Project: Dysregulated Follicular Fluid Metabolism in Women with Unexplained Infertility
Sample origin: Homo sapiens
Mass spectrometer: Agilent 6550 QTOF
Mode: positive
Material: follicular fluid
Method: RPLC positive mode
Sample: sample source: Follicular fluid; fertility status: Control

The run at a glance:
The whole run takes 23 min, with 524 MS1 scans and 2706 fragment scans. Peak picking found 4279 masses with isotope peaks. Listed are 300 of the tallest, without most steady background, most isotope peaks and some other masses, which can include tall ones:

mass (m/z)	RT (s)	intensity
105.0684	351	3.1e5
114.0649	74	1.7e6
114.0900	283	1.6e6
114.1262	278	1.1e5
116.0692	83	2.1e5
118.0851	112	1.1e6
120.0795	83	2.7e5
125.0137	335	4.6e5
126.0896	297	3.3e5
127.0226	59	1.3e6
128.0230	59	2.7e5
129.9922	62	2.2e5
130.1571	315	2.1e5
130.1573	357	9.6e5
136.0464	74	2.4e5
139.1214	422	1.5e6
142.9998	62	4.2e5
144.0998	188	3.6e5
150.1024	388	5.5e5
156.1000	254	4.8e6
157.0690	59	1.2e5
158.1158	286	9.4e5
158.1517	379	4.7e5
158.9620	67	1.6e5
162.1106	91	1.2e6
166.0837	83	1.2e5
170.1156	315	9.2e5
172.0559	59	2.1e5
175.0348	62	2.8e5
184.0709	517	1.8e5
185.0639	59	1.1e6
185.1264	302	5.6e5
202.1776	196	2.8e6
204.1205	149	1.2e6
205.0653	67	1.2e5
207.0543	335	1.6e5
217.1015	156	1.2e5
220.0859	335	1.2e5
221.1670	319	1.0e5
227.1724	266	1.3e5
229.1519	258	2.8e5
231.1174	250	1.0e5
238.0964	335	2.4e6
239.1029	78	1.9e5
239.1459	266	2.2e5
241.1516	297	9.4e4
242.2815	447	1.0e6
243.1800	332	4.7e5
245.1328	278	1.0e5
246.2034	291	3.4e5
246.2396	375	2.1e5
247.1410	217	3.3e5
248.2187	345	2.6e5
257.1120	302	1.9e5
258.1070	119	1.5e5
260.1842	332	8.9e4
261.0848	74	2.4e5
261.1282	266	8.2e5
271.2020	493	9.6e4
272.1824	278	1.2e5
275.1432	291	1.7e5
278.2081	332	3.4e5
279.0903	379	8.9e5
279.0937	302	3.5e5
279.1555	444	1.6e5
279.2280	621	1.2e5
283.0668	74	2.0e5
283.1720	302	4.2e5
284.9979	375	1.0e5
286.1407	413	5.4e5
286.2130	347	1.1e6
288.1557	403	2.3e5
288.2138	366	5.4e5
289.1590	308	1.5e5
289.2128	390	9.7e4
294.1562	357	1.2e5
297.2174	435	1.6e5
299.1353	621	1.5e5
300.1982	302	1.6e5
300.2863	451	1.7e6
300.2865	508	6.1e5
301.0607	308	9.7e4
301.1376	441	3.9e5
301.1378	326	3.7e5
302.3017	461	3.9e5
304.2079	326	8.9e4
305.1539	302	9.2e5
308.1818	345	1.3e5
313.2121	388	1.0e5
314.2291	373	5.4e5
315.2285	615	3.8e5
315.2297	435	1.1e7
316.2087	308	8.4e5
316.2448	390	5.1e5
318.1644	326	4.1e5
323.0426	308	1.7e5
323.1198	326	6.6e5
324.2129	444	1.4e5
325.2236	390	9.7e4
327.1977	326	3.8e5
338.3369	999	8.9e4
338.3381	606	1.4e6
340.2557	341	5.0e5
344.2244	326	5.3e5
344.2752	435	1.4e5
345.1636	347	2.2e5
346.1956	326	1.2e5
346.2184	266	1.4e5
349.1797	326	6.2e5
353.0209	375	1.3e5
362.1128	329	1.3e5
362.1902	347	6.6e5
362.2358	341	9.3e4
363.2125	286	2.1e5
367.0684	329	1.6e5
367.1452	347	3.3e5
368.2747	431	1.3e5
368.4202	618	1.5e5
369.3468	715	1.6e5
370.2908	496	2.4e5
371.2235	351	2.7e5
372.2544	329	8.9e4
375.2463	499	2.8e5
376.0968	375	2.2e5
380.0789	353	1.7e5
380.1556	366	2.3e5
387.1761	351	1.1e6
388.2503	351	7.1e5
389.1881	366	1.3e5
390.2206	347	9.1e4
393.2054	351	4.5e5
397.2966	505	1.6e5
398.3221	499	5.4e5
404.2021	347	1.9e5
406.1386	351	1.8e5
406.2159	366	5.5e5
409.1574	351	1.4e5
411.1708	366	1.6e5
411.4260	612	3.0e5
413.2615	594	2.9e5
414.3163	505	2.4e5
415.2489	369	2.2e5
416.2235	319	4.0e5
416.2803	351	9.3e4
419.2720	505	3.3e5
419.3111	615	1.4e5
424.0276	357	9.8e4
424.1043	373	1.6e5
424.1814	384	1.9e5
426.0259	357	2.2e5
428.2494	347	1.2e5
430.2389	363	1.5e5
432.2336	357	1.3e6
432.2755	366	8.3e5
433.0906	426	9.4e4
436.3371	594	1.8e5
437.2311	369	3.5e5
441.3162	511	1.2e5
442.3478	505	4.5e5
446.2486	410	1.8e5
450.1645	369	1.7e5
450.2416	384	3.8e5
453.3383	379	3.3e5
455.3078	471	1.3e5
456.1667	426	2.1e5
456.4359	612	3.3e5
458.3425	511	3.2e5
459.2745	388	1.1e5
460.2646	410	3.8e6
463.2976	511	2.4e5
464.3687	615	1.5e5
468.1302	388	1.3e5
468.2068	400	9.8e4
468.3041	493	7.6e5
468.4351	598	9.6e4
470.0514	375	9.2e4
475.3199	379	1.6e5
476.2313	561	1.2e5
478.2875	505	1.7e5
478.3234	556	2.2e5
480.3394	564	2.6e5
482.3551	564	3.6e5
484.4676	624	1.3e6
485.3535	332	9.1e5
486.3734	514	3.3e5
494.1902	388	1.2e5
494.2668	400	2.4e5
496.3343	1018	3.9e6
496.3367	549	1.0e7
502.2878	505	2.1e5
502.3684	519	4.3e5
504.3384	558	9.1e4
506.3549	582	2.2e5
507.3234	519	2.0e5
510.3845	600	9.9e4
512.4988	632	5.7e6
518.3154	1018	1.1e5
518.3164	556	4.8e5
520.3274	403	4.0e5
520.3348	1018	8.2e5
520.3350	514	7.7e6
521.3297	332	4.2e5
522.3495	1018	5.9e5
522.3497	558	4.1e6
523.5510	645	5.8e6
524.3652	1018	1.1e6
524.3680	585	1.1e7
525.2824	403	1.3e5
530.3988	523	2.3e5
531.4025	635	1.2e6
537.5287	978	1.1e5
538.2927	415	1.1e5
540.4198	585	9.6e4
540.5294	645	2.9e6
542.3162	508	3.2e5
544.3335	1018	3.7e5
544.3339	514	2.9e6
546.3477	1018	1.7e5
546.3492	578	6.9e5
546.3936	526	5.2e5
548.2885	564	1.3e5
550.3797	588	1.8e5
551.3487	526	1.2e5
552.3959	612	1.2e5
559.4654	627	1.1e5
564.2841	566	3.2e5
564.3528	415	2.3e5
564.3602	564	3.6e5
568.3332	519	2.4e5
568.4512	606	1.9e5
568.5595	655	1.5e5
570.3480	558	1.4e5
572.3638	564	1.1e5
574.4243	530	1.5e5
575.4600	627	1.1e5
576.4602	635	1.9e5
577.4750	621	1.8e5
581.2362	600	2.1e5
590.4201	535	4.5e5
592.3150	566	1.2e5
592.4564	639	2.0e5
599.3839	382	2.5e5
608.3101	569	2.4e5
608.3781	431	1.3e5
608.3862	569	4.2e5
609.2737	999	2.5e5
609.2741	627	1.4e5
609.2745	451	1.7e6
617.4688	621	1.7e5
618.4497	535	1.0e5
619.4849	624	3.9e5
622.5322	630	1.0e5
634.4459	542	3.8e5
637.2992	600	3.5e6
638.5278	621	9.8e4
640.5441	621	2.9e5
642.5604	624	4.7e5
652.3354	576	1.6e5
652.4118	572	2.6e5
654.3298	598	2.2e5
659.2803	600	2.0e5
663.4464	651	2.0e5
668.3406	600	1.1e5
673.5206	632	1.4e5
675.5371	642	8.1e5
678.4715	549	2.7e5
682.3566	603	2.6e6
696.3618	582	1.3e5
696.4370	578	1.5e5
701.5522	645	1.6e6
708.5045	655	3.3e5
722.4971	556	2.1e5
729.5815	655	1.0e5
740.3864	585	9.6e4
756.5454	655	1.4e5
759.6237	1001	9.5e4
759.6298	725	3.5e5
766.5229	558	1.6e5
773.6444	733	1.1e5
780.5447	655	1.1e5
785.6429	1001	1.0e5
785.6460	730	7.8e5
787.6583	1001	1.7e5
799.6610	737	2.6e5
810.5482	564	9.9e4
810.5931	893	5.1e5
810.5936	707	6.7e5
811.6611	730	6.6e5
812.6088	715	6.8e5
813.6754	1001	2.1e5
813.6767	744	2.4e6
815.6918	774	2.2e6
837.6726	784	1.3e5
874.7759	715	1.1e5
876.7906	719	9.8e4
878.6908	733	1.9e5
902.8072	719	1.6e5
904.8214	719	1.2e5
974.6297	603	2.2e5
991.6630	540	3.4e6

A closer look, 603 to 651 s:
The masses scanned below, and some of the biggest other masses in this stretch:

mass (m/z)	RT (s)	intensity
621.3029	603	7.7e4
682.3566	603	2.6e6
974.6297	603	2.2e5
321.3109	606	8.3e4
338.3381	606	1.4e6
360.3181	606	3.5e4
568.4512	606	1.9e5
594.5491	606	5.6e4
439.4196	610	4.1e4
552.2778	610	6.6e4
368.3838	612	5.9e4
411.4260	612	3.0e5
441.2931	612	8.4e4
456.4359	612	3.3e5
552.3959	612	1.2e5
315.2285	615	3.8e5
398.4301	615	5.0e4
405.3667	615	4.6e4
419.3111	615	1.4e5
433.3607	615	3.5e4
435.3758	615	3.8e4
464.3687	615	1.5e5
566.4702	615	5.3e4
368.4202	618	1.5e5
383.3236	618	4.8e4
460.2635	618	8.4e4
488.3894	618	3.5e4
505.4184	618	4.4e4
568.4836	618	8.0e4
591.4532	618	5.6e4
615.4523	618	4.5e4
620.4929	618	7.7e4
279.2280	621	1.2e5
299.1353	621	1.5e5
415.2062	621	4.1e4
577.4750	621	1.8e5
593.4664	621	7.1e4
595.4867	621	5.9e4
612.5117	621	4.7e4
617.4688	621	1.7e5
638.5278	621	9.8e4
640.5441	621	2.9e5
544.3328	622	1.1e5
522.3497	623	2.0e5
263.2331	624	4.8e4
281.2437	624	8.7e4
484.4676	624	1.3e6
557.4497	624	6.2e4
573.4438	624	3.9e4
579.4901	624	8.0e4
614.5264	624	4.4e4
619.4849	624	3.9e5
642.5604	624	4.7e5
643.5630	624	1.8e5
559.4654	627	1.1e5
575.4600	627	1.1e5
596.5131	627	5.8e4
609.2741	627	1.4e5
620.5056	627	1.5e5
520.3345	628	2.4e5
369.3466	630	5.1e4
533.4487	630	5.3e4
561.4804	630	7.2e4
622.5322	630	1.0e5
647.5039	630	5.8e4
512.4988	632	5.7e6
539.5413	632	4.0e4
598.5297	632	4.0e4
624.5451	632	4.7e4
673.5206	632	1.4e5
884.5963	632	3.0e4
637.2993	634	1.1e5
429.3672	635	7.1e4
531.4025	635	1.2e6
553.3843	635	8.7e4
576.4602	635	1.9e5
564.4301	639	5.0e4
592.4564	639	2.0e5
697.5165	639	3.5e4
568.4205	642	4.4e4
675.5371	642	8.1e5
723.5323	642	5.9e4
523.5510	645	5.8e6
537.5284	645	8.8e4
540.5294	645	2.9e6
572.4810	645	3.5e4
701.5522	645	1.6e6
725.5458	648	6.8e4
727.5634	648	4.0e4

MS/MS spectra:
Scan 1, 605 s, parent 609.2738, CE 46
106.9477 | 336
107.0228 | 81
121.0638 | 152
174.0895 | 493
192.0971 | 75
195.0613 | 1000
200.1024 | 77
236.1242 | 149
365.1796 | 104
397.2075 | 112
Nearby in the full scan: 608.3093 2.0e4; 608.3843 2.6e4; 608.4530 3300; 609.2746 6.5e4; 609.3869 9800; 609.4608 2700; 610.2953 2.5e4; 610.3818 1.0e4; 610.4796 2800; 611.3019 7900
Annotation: Composition C33H41N2O9+; not identified further.

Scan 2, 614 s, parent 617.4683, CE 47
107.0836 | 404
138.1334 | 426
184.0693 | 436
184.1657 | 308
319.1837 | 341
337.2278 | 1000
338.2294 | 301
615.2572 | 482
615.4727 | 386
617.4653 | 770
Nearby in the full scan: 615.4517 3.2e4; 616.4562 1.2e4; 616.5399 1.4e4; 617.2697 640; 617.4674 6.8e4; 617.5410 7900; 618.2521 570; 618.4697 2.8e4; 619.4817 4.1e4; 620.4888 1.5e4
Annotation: Formula: undetermined. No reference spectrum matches.

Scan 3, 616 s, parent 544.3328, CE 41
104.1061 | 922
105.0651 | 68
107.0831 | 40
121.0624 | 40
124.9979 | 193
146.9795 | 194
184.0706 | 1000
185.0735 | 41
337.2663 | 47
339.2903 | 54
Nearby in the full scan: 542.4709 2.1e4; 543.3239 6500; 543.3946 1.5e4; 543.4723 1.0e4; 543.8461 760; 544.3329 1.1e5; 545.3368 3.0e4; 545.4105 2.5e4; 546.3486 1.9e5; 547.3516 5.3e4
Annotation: Likely the lipid LPC 20:4 (C28H50NO7P, [M+H]+).
Fragment ions:
- 104.1061 = C5H14NO+
- 124.9979 = C2H6O4P+

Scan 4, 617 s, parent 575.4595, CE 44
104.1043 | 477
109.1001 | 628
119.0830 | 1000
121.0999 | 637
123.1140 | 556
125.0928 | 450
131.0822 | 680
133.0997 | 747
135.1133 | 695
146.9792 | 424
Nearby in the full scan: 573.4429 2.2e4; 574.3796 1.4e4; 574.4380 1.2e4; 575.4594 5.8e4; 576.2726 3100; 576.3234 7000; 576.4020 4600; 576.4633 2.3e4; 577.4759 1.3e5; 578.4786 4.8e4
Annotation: Low-mass fragments fit 133.0997 C10H13+, 121.0999 C9H13+, 109.1001 C8H13+. Formula: undetermined. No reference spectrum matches.

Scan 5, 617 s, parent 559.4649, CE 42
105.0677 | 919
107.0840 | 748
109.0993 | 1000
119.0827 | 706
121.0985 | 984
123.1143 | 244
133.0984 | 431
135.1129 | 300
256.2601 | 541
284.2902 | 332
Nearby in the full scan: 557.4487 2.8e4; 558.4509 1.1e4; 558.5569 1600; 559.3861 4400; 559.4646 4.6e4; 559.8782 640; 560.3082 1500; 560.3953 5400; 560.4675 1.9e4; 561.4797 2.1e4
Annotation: Low-mass fragments fit 107.0840 C8H11+. Formula: undetermined. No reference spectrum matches.

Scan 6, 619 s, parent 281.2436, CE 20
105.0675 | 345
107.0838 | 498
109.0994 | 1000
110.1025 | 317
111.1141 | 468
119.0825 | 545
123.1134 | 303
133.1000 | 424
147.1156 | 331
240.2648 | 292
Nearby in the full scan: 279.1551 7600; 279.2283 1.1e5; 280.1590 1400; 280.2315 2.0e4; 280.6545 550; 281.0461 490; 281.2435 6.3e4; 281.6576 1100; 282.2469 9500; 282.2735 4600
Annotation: Ion formula probably C18H33O2+. The call may need more than this one scan. Much of the strong signal is not assigned to this ion.

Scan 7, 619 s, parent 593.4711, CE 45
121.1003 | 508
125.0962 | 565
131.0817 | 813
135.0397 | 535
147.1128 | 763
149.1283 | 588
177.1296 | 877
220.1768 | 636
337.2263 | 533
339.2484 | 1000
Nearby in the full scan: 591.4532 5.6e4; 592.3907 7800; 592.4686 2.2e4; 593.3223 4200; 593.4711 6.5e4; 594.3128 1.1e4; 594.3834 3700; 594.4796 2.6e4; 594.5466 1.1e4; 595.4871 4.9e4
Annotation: Ion formula probably C36H65O6+. This scan alone may not settle the call. Much of the strong signal is not assigned to this ion.

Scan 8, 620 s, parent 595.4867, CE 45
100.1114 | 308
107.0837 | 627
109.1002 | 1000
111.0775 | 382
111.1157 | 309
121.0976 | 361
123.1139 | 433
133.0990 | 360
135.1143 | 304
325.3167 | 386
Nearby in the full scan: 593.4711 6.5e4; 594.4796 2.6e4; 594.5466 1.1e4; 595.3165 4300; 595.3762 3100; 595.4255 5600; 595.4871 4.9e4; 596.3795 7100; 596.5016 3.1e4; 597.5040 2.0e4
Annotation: Low-mass fragments fit 111.1157 C8H15+, 109.1002 C8H13+, 100.1114 C6H14N+. Formula: undetermined. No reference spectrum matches.

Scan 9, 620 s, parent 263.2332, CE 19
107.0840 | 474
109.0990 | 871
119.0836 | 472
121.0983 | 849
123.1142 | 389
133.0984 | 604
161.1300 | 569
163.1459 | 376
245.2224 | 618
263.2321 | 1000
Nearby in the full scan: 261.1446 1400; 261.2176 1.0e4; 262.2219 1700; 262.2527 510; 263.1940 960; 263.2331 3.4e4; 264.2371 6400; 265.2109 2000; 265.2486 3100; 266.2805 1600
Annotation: Losses from the precursor: H2O to 245.2224. Low-mass fragments fit 163.1459 C12H19+, 119.0836 C9H11+. Formula: undetermined. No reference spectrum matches.

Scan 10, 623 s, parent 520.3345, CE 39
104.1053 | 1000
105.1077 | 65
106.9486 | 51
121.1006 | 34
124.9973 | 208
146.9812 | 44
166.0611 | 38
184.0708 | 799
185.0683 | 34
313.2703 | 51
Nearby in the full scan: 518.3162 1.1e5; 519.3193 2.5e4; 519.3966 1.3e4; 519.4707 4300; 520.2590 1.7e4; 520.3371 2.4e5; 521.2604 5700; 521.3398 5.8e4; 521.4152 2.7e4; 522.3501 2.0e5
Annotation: Likely formula C26H50NO7P ([M+H]+, ion C26H51NO7P+). Class: Glycerophospholipids.
Fragment ions:
- 104.1053 = C5H14NO+
- 184.0708 = C5H15NO4P+
- 313.2703 = C19H37O3+

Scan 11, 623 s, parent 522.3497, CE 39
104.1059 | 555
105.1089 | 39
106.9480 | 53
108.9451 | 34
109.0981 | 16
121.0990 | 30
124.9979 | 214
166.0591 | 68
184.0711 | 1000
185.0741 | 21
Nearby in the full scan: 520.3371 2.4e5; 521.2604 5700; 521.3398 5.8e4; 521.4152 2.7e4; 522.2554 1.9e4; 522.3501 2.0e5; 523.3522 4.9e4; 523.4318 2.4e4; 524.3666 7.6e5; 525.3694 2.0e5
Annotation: Lipid: LPC 18:1 (C26H52NO7P, [M+H]+).
Fragment ions:
- 104.1059 = C5H14NO+
- 124.9979 = C2H6O4P+
- 184.0711 = C5H15NO4P+

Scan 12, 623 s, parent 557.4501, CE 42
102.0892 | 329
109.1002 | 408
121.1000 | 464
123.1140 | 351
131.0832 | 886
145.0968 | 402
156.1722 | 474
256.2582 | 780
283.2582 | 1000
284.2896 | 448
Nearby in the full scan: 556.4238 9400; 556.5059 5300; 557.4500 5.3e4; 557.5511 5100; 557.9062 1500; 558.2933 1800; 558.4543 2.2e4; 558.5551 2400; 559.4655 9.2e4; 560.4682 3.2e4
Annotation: Ion formula probably C36H61O4+. This scan alone may not settle the call. Much of the strong signal is not assigned to this ion.

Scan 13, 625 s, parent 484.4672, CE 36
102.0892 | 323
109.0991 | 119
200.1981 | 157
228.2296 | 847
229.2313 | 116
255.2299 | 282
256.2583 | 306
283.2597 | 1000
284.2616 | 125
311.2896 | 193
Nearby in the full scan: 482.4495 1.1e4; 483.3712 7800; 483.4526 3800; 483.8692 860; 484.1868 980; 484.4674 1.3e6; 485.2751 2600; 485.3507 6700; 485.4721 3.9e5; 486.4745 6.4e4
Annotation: Ion formula probably C30H62NO3+. This scan alone may not settle the call.
Fragment ions:
- 200.1981 = C12H26NO+
- 228.2296 = C14H30NO+
- 255.2299 = C16H31O2+
- 283.2597 = C18H35O2+

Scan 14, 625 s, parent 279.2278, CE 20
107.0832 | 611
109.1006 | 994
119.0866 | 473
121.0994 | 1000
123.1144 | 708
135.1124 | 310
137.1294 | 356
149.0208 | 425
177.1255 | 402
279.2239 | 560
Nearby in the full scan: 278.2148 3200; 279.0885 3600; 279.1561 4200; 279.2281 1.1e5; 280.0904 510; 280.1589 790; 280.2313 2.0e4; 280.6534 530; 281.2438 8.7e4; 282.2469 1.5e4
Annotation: Formula: undetermined. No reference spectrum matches.

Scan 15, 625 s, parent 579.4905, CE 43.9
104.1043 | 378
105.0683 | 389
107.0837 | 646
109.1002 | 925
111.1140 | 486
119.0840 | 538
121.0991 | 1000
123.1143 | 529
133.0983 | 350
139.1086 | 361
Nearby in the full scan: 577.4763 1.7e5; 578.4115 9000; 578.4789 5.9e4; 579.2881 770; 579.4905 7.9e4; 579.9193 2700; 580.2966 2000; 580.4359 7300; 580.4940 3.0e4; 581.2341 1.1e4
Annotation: Low-mass fragments fit 119.0840 C9H11+, 109.1002 C8H13+, 107.0837 C8H11+, 105.0683 C8H9+. Formula: undetermined. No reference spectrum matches.

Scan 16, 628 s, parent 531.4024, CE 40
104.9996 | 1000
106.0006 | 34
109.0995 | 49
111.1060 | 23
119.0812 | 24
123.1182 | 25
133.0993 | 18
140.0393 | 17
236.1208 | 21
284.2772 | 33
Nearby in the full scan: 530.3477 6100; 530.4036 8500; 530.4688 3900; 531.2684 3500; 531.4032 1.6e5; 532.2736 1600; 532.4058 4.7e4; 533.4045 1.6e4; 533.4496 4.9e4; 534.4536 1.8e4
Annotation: [M+H]+ of C30H58O5S; a weak lead is Didodecyl 3,3'-sulphinylbispropionate, CCCCCCCCCCCCOC(=O)CC[S+]([O-])CCC(=O)OCCCCCCCCCCCC or something close to it. Class: Carboxylic acids and derivatives.
Fragment ions:
- 104.9996 = C3H5O2S+
- 109.0995 = C8H13+

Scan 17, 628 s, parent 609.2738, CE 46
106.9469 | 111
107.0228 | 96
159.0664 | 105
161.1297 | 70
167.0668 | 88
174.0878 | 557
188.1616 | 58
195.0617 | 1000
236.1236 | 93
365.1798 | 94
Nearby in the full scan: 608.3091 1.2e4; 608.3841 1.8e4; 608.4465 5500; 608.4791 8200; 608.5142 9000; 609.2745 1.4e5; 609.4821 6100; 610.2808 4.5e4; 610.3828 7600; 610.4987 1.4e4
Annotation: Composition C33H41N2O9+; not identified further.

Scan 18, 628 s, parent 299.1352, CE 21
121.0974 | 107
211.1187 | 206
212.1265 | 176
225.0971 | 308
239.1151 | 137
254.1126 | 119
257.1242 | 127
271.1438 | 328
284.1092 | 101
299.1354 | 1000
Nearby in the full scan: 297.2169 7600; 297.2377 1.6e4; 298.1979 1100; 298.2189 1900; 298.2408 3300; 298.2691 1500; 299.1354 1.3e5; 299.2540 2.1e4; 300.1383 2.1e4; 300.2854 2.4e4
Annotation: Composition C17H19N2O3+; not identified further. This scan alone may not settle the call.

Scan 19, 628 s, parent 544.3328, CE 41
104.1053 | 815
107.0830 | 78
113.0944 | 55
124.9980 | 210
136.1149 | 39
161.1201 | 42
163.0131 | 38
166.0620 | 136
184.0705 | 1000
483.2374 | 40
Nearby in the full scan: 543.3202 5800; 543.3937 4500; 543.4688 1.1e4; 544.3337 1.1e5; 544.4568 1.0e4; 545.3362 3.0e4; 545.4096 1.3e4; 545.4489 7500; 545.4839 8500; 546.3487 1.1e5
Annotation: Likely the lipid LPC 20:4 (C28H50NO7P, [M+H]+).
Fragment ions:
- 104.1053 = C5H14NO+
- 113.0944 = C7H13O+
- 124.9980 = C2H6O4P+
- 166.0620 = C5H13NO3P+

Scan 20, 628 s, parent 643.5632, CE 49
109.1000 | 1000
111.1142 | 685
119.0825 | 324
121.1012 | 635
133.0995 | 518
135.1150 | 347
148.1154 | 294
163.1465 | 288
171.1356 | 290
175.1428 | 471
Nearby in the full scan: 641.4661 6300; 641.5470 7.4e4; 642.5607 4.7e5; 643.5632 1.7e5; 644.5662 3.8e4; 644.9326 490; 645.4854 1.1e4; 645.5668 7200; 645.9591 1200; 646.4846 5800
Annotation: Ion formula probably C42H75O4+. This scan alone may not settle the call. Much of the strong signal is not assigned to this ion.

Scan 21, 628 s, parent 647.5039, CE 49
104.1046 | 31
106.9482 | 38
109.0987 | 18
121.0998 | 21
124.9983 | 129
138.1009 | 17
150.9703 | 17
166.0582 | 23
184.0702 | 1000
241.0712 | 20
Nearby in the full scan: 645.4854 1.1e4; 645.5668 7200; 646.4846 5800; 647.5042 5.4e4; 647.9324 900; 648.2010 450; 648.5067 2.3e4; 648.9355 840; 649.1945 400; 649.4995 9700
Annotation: Level 3: SM 30:1;O2 | C35H71N2O6P | [M+H]+.
Fragment ions:
- 124.9983 = C2H6O4P+

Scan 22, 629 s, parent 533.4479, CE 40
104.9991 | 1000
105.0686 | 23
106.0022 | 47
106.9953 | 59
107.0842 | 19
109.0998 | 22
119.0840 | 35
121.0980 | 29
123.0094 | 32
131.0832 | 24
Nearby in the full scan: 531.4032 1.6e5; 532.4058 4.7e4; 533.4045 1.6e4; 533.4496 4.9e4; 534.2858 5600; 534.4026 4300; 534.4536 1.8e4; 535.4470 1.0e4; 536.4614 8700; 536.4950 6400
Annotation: Ion formula probably C29H61N2O6+. Another ion of the same compound would help confirm this. Much of the strong signal is not assigned to this ion.

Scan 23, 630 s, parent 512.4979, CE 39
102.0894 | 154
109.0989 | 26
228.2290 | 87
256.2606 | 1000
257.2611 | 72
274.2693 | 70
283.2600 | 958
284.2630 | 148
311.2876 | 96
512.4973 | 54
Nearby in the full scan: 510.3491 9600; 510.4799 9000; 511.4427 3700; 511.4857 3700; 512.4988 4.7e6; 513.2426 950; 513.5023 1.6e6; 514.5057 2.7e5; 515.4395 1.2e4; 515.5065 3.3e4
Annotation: Composition C32H66NO3+; not identified further. This scan alone may not settle the call.
Fragment ions:
- 228.2290 = C14H30NO+
- 256.2606 = C16H34NO+
- 283.2600 = C18H35O2+
- 512.4973 = precursor

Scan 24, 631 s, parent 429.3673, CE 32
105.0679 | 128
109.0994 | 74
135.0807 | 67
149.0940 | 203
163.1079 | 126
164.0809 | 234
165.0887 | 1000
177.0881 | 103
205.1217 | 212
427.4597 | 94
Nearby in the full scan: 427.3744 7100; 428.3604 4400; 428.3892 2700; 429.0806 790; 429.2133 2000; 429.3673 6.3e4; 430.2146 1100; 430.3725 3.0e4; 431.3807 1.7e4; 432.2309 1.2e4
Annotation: Likely formula C29H48O2 ([M+H]+, ion C29H49O2+). This scan alone may not settle the call.
Chance of each structure for C29H48O2 [M+H]+:
- C=C(C)CCCC(C)CCCC(C)CCCC1(C)CCc2c(C)c(O)c(C)c(C)c2O1: 0.29
- not listed: 0.71
Fragment ions:
- 109.0994 = C8H13+
- 149.0940 = C10H13O+
- 164.0809 = C10H12O2+•
- 165.0887 = C10H13O2+
- 205.1217 = C13H17O2+

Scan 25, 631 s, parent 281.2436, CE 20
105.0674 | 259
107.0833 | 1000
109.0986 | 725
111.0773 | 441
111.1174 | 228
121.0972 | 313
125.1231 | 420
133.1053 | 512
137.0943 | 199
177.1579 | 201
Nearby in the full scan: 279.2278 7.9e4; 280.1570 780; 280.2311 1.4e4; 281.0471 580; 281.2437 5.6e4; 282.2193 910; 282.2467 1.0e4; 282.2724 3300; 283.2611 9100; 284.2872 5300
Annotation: Ion formula probably C18H33O2+. Another ion of the same compound would help confirm this. Much of the strong signal is not assigned to this ion.

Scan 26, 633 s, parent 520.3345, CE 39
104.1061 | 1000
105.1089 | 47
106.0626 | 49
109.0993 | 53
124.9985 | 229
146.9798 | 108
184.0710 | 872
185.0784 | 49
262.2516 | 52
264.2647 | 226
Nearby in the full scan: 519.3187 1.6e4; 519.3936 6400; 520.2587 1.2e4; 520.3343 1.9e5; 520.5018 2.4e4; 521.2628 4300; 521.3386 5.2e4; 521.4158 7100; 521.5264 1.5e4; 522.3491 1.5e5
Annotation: Likely formula C26H50NO7P ([M+H]+, ion C26H51NO7P+). Class: Glycerophospholipids.
Fragment ions:
- 104.1061 = C5H14NO+
- 124.9985 = C2H6O4P+
- 184.0710 = C5H15NO4P+
- 185.0784 = C9H13O4+
- 262.2516 = C18H32N+

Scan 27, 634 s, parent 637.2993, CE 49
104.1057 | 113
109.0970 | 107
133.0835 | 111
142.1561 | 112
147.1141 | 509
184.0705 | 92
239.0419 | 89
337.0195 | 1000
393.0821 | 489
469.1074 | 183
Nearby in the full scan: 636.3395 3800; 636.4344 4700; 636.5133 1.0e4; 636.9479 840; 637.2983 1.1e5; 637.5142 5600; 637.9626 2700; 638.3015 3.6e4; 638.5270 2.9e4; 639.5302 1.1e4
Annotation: [M+Na]+ of C23H46N6O13; a weak lead is Neomycin, NCC1OC(OC2C(CO)OC(OC3C(O)C(N)CC(N)C3OC3OC(CN)C(O)C(O)C3N)C2O)C(N)C(O)C1O or something close to it. This scan alone may not settle the call.
Fragment ions:
- 104.1057 = C5H14NO+
- 184.0705 = C7H10N3O3+
- 469.1074 = C11H22N6NaO13+

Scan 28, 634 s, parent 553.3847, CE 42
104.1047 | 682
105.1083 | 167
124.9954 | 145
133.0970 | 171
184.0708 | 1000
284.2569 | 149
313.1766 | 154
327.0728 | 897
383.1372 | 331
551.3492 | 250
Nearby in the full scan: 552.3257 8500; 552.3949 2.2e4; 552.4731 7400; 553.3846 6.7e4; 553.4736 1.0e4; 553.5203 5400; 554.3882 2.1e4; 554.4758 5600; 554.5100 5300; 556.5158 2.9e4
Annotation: Comes out with scan 16, and together they fit one molecule, C30H58O5S, as [M+H]+ there and [M+Na]+ here. Going by this scan only: Formula: undetermined. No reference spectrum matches.

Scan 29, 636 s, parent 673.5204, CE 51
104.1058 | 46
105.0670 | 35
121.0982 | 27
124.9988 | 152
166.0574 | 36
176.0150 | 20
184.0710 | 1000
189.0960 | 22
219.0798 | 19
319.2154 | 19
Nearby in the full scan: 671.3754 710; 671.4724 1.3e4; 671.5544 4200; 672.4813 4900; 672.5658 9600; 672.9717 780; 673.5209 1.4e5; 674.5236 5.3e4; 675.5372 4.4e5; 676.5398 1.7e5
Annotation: Fragments are those of a sphingomyelin. Mass fits SM 32:2;O2, C37H73N2O6P, as [M+H]+.
Fragment ions:
- 104.1058 = C5H14NO+
- 124.9988 = C2H6O4P+
- 184.0710 = C5H15NO4P+

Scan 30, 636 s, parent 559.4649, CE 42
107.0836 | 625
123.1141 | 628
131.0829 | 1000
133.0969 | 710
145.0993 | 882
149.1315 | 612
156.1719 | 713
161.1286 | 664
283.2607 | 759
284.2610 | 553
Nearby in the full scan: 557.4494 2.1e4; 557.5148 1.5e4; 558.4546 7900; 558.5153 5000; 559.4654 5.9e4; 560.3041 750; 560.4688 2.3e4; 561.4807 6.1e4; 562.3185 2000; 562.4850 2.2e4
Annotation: Low-mass fragments fit 149.1315 C11H17+, 145.0993 C11H13+. Formula: undetermined. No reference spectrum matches.

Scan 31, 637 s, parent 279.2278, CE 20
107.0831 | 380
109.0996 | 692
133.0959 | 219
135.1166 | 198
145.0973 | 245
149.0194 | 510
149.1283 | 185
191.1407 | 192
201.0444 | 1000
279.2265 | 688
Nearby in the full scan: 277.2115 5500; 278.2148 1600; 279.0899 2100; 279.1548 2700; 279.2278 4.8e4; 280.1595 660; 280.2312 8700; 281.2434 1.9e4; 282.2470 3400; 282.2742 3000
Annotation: Low-mass fragments fit 133.0959 C5H13N2O2+. Formula: undetermined. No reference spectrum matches.

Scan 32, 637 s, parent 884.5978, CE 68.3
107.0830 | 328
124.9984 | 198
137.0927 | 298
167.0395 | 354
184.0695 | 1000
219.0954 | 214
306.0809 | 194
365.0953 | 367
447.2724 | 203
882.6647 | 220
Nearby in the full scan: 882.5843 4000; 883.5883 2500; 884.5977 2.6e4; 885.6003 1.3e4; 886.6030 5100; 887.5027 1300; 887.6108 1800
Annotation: Formula: undetermined. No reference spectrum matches.

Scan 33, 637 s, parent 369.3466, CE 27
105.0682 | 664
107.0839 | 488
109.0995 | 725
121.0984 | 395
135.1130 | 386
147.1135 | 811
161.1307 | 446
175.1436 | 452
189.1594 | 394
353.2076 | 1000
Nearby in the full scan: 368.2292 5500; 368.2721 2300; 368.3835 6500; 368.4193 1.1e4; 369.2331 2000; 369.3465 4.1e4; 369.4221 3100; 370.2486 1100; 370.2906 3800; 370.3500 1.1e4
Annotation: Composition C27H45+; not identified further. This scan alone may not settle the call.

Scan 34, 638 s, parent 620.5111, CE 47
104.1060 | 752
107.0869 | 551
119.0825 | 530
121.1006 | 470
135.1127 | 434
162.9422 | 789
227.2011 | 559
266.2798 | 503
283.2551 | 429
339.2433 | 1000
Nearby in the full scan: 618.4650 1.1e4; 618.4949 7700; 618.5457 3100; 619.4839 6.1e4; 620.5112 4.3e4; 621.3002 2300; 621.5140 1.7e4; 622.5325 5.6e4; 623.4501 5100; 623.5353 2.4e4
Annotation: Low-mass fragments fit 121.1006 C9H13+, 104.1060 C5H14NO+. Commonly read as 104.1060 (choline), though other structures fit. Formula: undetermined. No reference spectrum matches.

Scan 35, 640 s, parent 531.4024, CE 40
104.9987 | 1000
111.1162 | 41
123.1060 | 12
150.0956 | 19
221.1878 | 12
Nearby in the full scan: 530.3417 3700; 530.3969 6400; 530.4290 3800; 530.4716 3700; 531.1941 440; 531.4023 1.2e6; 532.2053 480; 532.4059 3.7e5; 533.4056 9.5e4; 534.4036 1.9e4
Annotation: Likely formula C30H58O5S ([M+H]+, ion C30H59O5S+). Class: Carboxylic acids and derivatives.
Fragment ions:
- 104.9987 = C3H5O2S+
- 111.1162 = C8H15+

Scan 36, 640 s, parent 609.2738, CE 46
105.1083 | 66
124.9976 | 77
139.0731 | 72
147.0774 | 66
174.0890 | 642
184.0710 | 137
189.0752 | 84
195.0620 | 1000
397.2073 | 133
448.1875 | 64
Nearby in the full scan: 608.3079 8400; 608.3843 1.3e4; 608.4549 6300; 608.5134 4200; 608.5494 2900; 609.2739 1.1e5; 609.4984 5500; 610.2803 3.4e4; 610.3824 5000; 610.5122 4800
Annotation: Composition C33H41N2O9+; not identified further.

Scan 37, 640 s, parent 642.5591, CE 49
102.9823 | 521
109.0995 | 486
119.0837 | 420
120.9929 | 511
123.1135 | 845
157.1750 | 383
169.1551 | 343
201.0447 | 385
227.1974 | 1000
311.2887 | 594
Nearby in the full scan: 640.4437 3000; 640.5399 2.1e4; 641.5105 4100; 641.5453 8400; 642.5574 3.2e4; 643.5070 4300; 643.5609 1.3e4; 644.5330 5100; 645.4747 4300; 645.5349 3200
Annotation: Ion formula probably C38H76NO6+. This scan alone may not settle the call. Much of the strong signal is not assigned to this ion.

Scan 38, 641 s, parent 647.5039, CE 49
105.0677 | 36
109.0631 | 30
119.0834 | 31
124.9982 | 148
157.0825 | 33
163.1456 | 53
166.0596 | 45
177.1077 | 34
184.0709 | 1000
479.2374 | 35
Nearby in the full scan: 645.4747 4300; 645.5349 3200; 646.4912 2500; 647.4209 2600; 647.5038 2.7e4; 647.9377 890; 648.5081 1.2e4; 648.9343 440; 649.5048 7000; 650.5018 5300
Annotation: Fragments are those of a sphingomyelin. Mass fits SM 30:1;O2, C35H71N2O6P, as [M+H]+.
Fragment ions:
- 124.9982 = C2H6O4P+
- 184.0709 = C5H15NO4P+

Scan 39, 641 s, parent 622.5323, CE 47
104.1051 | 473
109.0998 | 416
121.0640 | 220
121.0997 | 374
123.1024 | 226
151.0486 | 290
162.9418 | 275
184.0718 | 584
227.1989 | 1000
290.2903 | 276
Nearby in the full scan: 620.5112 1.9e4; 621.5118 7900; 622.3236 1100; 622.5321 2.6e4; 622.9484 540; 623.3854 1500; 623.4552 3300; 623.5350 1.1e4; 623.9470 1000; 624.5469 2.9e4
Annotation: Low-mass fragments fit 121.0997 C9H13+, 121.0640 C8H9O+, 109.0998 C8H13+. Formula: undetermined. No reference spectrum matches.

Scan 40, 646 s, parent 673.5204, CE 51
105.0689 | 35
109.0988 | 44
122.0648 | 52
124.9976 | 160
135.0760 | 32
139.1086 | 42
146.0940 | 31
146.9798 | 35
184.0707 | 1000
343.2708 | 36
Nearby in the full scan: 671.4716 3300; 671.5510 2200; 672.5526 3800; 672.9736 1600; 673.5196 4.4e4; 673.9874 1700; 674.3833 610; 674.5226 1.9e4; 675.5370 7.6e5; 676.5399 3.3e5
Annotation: Composition C37H74N2O6P+; not identified further.

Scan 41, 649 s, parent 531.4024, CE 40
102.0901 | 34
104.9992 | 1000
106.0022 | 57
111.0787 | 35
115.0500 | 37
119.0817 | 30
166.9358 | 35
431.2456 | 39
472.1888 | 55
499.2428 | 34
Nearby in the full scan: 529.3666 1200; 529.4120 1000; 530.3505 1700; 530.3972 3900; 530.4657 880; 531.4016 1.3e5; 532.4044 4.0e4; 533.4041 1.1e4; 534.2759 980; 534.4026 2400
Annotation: Ion formula probably C30H59O5S+.
Chance of each structure for C30H58O5S [M+H]+:
- Didodecyl 3,3'-sulphinylbispropionate, CCCCCCCCCCCCOC(=O)CC[S+]([O-])CCC(=O)OCCCCCCCCCCCC: 0.39
- not listed: 0.61
Fragment ions:
- 104.9992 = C3H5O2S+

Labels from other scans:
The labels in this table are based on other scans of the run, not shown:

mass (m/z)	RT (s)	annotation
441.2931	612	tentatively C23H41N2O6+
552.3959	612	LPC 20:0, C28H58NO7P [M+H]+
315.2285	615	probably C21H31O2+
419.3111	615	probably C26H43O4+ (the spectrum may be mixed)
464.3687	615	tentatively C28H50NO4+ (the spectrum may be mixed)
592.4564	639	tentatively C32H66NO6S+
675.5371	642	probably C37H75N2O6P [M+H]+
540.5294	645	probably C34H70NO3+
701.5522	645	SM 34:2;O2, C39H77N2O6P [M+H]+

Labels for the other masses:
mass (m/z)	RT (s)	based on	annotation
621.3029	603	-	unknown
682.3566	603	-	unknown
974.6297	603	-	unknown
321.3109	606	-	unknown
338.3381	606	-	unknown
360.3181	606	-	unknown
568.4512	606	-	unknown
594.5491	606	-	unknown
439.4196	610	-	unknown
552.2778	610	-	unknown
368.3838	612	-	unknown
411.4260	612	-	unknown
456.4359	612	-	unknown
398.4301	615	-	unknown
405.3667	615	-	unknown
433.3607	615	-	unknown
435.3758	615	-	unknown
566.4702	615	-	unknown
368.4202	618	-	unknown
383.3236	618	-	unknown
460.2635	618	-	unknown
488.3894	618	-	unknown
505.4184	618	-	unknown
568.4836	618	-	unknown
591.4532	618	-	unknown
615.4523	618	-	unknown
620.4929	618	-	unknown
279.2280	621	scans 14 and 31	unknown
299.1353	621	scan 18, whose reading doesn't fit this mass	unknown
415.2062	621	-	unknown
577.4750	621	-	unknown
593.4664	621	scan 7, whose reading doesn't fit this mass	unknown
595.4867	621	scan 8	unknown
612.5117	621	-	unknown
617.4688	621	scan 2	unknown
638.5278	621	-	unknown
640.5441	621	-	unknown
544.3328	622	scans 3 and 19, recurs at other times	likely LPC 20:4, C28H50NO7P [M+H]+ (perhaps background, or a peak's tail)
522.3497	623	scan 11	LPC 18:1, C26H52NO7P [M+H]+
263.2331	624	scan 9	unknown
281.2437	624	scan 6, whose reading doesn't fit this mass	unknown
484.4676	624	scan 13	tentatively C30H62NO3+
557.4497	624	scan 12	tentatively C36H61O4+ (the spectrum may be mixed)
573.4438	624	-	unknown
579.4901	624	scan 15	unknown
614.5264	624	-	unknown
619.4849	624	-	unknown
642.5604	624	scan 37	tentatively C38H76NO6+ (the spectrum may be mixed)
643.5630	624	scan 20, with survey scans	probably an isotope peak of 642.5604, and not the ion that its scan alone suggests
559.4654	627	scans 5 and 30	unknown
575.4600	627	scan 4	unknown
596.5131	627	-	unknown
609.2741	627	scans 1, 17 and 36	probably C33H41N2O9+
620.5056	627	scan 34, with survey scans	probably an isotope peak of 619.4849
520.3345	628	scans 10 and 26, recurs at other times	probably C26H50NO7P [M+H]+ (perhaps background, or a peak's tail)
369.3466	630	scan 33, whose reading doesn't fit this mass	unknown
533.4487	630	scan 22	tentatively C29H61N2O6+ (the spectrum may be mixed)
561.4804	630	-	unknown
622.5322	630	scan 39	unknown
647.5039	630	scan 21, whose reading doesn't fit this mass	unknown
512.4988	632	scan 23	probably C32H66NO3+
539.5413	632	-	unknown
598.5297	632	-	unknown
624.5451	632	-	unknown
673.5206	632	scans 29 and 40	SM 32:2;O2, C37H73N2O6P [M+H]+
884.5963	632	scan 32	unknown
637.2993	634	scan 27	tentatively Neomycin or an isomer, C23H46N6O13 [M+Na]+
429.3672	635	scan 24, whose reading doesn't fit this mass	unknown
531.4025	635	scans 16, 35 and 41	tentatively Didodecyl 3,3'-sulphinylbispropionate or an isomer, C30H58O5S [M+H]+, usually a lab contaminant
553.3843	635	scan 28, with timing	probably [M+Na]+ of the molecule that gives 531.4025 (tentatively Didodecyl 3,3'-sulphinylbispropionate or an isomer), usually a lab contaminant
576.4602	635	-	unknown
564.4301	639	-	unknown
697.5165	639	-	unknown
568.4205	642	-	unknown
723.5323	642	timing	probably [M+Na]+ of the molecule that gives 701.5522 (SM 34:2;O2)
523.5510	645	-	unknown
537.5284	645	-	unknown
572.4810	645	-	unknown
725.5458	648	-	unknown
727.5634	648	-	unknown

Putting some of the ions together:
- At 635 s, 2 masses probably come from one molecule, tentatively Didodecyl 3,3'-sulphinylbispropionate or an isomer (C30H58O5S), usually a lab contaminant: 531.4025 [M+H]+ and 553.3843 [M+Na]+.
- At 645 s, 2 masses probably come from one molecule, SM 34:2;O2 (C39H77N2O6P): 701.5522 [M+H]+ and 723.5323 [M+Na]+.